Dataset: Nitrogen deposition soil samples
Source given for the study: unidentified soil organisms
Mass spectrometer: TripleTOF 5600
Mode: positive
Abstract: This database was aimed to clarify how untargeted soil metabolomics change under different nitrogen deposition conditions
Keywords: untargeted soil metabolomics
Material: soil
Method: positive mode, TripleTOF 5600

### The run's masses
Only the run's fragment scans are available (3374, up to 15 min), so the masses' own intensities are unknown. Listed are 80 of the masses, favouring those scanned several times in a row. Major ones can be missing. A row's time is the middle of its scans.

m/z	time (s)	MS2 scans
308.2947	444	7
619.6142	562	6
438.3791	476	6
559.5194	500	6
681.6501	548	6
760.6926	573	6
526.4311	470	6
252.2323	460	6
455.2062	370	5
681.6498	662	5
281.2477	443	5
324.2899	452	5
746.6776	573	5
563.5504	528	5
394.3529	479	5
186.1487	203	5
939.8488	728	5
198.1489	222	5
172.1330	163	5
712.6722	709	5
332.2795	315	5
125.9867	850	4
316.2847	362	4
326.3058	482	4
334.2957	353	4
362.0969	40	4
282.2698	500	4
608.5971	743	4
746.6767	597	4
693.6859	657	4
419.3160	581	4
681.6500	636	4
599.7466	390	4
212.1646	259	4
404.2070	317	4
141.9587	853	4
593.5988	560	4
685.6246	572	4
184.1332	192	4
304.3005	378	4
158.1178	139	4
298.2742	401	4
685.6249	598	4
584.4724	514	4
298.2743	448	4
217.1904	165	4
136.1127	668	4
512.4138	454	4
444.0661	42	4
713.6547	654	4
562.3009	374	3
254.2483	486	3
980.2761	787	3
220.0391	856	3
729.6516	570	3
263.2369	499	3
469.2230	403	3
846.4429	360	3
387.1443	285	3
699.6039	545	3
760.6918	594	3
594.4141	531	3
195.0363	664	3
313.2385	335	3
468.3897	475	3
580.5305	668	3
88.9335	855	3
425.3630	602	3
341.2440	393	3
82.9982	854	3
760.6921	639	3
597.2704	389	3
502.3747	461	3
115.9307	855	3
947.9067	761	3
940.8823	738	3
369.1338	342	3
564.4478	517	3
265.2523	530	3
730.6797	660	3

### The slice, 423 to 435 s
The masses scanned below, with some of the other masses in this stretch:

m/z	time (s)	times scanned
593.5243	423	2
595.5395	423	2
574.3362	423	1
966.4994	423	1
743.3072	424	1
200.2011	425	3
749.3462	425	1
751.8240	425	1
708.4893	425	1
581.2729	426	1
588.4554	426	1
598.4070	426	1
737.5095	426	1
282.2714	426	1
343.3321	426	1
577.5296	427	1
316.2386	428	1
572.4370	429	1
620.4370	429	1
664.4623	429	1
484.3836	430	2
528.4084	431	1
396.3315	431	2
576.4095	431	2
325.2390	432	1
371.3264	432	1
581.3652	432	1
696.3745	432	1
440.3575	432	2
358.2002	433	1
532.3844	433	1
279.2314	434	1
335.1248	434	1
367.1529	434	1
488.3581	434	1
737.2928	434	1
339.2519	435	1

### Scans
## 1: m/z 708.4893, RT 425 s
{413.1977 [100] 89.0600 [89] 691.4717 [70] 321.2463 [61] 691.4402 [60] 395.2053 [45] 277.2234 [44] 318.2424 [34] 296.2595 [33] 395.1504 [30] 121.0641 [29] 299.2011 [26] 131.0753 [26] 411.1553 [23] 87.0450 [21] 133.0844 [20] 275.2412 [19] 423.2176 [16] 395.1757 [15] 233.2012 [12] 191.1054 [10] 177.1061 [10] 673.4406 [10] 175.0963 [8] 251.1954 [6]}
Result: Small ions: 89.0600 C4H9O2+, 87.0450 C4H7O2+. Commonly read as 89.0600 (polyethylene glycol unit), though other structures fit.

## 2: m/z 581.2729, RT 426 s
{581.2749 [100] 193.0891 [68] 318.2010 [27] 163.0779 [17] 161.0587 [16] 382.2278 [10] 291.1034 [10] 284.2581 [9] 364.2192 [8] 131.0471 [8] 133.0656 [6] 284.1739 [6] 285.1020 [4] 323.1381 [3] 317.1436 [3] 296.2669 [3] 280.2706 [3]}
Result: The ion is C31H42NaO9+. A better scan would help confirm this.

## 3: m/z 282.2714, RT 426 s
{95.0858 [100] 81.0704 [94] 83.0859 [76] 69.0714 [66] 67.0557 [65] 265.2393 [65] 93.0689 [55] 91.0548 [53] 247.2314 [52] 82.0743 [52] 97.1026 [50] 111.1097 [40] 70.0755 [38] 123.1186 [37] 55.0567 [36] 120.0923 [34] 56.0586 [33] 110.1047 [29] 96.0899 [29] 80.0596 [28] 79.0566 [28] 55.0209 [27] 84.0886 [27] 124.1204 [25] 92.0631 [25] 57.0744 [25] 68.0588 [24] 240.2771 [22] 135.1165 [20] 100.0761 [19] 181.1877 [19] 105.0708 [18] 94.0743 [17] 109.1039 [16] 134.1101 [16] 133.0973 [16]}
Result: Small ions: 81.0704 C6H9+, 69.0714 C5H9+, 67.0557 C5H7+.

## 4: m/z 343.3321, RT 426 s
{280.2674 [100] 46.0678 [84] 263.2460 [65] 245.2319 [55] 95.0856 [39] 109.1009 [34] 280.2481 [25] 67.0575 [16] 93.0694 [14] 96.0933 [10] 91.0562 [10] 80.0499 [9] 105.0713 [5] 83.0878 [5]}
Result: Small ions: 95.0856 C7H11+, 80.0499 C5H6N+.

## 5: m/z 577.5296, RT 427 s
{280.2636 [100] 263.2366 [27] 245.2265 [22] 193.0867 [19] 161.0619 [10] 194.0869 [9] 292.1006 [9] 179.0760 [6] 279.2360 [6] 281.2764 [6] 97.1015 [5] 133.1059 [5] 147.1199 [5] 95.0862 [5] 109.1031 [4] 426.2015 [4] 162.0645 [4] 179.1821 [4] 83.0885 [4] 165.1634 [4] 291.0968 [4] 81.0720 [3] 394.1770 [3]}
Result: Ion formula probably C36H69N2O3+. This ion alone may not settle the call. (p = 0.61).
Assigned peaks:
- m/z 280.2636 C18H34NO+
- m/z 263.2366 C18H31O+
- m/z 245.2265 C18H29+
- m/z 193.0867 C11H13O3+
- m/z 97.1015 C7H13+
- m/z 95.0862 C7H11+

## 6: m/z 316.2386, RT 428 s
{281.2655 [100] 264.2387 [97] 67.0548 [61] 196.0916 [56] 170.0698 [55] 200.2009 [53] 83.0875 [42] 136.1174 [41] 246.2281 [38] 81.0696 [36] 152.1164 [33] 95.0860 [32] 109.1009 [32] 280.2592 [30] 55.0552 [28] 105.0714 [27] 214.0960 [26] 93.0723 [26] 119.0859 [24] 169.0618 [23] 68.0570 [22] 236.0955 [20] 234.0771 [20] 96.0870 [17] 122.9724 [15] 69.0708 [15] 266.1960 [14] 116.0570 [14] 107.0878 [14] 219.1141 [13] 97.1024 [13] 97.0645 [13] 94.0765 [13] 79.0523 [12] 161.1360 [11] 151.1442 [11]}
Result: Small ions: 119.0859 C9H11+, 97.1024 C7H13+, 95.0860 C7H11+, 69.0708 C5H9+, 67.0548 C5H7+, 55.0552 C4H7+.

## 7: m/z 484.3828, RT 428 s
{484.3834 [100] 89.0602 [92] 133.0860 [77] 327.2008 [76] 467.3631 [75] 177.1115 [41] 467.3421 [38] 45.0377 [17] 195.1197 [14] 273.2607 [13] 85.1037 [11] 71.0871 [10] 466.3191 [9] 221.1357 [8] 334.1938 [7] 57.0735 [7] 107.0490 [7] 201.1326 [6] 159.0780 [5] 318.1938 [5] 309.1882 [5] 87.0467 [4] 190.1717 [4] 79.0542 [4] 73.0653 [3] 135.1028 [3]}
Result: [M+NH4]+ of C24H50O8; a weak lead is CCCCCCCCCCOCCOCCOCCOCCOCCOCCOCCO or something close to it. (p = 0.60). Class: Organooxygen compounds.
Assigned peaks:
- m/z 484.3834 C24H54NO8+ (precursor)
- m/z 327.2008 C14H31O8+ loss of C10H23N
- m/z 177.1115 C8H17O4+
- m/z 133.0860 C6H13O3+
- m/z 107.0490 C7H7O+
- m/z 89.0602 C4H9O2+
- m/z 71.0871 C5H11+

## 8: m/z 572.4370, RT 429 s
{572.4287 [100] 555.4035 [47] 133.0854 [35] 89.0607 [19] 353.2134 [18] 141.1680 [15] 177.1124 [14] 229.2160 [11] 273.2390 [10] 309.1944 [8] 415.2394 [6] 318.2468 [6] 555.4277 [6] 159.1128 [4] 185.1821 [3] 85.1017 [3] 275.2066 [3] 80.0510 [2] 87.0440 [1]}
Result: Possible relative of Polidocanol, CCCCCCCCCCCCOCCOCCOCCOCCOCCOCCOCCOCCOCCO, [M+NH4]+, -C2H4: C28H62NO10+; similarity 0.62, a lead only. Small ions: 89.0607 C4H9O2+, 85.1017 C6H13+. Commonly read as 89.0607 (polyethylene glycol unit), though other structures fit.

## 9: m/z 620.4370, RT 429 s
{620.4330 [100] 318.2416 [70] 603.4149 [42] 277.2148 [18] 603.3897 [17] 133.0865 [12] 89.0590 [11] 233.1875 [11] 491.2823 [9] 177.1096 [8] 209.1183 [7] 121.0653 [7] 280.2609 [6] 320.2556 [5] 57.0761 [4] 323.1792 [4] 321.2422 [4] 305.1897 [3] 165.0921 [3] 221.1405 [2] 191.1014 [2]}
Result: Ion formula probably C32H62NO10+. (p = 0.78).
Assigned peaks:
- m/z 620.4330 C32H62NO10+ (precursor)
- m/z 603.4149 C32H59O10+ loss of NH3
- m/z 491.2823 C24H43O10+ loss of C8H19N
- m/z 323.1792 C25H23+
- m/z 321.2422 C20H33O3+
- m/z 318.2416 C20H32NO2+
- m/z 305.1897 C22H25O+
- m/z 280.2609 C18H34NO+
- m/z 277.2148 C18H29O2+
- m/z 209.1183 C12H17O3+
- m/z 165.0921 C10H13O2+
- m/z 133.0865 C6H13O3+
- m/z 121.0653 C8H9O+
- m/z 89.0590 C4H9O2+

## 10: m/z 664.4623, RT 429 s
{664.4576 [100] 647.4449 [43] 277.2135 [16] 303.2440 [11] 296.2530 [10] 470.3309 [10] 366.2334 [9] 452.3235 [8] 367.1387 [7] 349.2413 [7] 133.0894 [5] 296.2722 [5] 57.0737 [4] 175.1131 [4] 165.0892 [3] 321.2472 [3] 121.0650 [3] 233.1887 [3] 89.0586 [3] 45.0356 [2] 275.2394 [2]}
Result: Ion formula probably C34H66NO11+. The call may need more than this one scan.

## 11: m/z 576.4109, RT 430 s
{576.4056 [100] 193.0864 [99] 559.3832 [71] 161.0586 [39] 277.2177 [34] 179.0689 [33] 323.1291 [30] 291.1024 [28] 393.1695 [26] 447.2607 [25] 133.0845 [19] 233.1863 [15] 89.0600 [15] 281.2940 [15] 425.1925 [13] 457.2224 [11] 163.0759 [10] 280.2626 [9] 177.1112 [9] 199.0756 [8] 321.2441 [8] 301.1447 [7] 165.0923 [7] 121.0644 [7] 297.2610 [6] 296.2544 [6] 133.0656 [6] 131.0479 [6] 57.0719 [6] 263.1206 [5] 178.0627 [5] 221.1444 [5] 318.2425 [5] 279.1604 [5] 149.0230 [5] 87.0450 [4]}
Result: [M+NH4]+ of C30H54O9; a weak lead is Anapoe-X-114, CC(C)(C)CC(C)(C)c1ccc(OCCOCCOCCOCCOCCOCCOCCOCCO)cc1 or something close to it. (p = 0.51). Class: Benzene and substituted derivatives.
Chance of each structure for C30H54O9 [M+NH4]+:
- Anapoe-X-114, CC(C)(C)CC(C)(C)c1ccc(OCCOCCOCCOCCOCCOCCOCCOCCO)cc1 0.41
- CCCCCCCCc1ccc(OCCOCCOCCOCCOCCOCCOCCOCCO)cc1 0.06
- none of these 0.53
Assigned peaks:
- m/z 576.4056 C30H58NO9+ (precursor)
- m/z 559.3832 C30H55O9+ loss of NH3
- m/z 447.2607 C22H39O9+ loss of C8H19N
- m/z 301.1447 C18H21O4+
- m/z 280.2626 C18H34NO+
- m/z 279.1604 C16H23O4+
- m/z 277.2177 C18H29O2+
- m/z 199.0756 C13H11O2+
- m/z 193.0864 C11H13O3+
- m/z 179.0689 C10H11O3+
- m/z 177.1112 C8H17O4+
- m/z 165.0923 C10H13O2+
- m/z 163.0759 C10H11O2+
- m/z 161.0586 C10H9O2+
- m/z 149.0230 C8H5O3+
- m/z 133.0845 C6H13O3+
- m/z 133.0656 C9H9O+
- m/z 131.0479 C9H7O+
- m/z 121.0644 C8H9O+
- m/z 89.0600 C4H9O2+
- m/z 87.0450 C4H7O2+

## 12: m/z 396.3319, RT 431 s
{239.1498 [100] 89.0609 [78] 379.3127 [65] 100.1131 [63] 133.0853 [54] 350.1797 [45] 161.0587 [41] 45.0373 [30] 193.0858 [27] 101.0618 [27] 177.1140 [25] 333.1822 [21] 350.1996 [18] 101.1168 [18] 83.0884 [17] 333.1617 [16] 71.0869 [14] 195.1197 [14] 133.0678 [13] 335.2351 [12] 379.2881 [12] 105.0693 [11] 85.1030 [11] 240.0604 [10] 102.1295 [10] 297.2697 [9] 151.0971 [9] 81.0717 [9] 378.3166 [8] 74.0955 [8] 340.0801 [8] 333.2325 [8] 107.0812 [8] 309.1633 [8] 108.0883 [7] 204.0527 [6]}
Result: Ion formula probably C20H46NO6+.

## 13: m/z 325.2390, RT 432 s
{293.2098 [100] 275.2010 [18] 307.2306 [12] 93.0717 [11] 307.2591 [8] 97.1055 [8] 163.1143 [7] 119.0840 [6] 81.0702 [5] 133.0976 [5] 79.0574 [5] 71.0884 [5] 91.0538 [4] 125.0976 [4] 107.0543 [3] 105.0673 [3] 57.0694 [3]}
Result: Likely formula C19H32O4 ([M+H]+, ion C19H33O4+). A better scan would help confirm this. (p = 0.81).
Assigned peaks:
- m/z 293.2098 C18H29O3+ loss of CH4O
- m/z 275.2010 C18H27O2+
- m/z 119.0840 C9H11+
- m/z 91.0538 C7H7+
- m/z 81.0702 C6H9+

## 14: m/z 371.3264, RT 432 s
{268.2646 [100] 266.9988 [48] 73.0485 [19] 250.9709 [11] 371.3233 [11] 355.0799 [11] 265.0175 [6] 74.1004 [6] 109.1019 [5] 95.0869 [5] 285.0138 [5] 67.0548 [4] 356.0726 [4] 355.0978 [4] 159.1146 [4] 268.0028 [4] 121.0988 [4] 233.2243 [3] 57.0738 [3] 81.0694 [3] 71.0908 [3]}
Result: Ion formula probably C21H43N2O3+. (p = 0.69).
Assigned peaks:
- m/z 371.3233 C21H43N2O3+ (precursor)
- m/z 268.2646 C17H34NO+ loss of C4H9NO2
- m/z 109.1019 C8H13+
- m/z 95.0869 C7H11+
- m/z 67.0548 C5H7+

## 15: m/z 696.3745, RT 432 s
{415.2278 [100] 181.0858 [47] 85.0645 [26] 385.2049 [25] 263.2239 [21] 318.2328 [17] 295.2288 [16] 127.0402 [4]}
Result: Tentative formulas, best first: C39H54NO10+ 0.15.

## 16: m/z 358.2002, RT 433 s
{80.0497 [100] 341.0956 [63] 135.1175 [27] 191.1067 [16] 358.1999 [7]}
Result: Ion formula probably C21H28NO4+. (p = 0.54).
Assigned peaks:
- m/z 358.1999 C21H28NO4+ (precursor)
- m/z 191.1067 C12H15O2+ loss of C9H13NO2
- m/z 135.1175 C10H15+
- m/z 80.0497 C5H6N+

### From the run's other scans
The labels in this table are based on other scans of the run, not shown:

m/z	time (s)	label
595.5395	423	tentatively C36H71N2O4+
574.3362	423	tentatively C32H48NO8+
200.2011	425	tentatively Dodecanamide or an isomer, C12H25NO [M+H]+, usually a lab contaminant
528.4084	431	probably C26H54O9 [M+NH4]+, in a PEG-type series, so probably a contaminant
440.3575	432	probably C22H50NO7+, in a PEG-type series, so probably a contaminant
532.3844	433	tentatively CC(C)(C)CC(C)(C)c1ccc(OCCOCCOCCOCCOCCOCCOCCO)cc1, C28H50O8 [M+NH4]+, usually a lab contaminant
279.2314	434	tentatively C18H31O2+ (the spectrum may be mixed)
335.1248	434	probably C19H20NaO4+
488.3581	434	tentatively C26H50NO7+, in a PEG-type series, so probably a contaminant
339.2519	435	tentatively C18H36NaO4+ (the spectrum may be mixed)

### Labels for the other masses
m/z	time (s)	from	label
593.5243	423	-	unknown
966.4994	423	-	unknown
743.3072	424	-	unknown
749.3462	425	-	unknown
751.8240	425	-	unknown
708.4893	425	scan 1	unknown
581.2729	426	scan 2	probably C31H42NaO9+
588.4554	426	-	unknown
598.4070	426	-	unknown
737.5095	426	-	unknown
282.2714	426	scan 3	unknown
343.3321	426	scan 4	unknown
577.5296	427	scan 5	tentatively C36H69N2O3+
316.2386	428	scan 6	unknown
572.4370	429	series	likely a PEG-type polymer or detergent, one of a series 44.026 Da apart in neutral mass
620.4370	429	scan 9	tentatively C32H62NO10+
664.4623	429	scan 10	tentatively C34H66NO11+
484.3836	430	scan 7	tentatively CCCCCCCCCCOCCOCCOCCOCCOCCOCCOCCO or an isomer, C24H50O8 [M+NH4]+, usually a lab contaminant
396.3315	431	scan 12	tentatively C20H46NO6+, in a PEG-type series, so probably a contaminant
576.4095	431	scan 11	tentatively Anapoe-X-114 or an isomer, C30H54O9 [M+NH4]+, usually a lab contaminant
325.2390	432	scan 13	probably C19H32O4 [M+H]+
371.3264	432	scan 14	tentatively C21H43N2O3+
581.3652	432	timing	probably [M+Na]+ of the molecule that gives 576.4095 (tentatively Anapoe-X-114 or an isomer), usually a lab contaminant
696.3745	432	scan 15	unknown
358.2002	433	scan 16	tentatively C21H28NO4+
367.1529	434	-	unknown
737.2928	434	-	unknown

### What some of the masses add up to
- At 431 s, 2 masses probably come from one molecule, tentatively Anapoe-X-114 or an isomer (C30H54O9), usually a lab contaminant: 576.4095 [M+NH4]+ and 581.3652 [M+Na]+.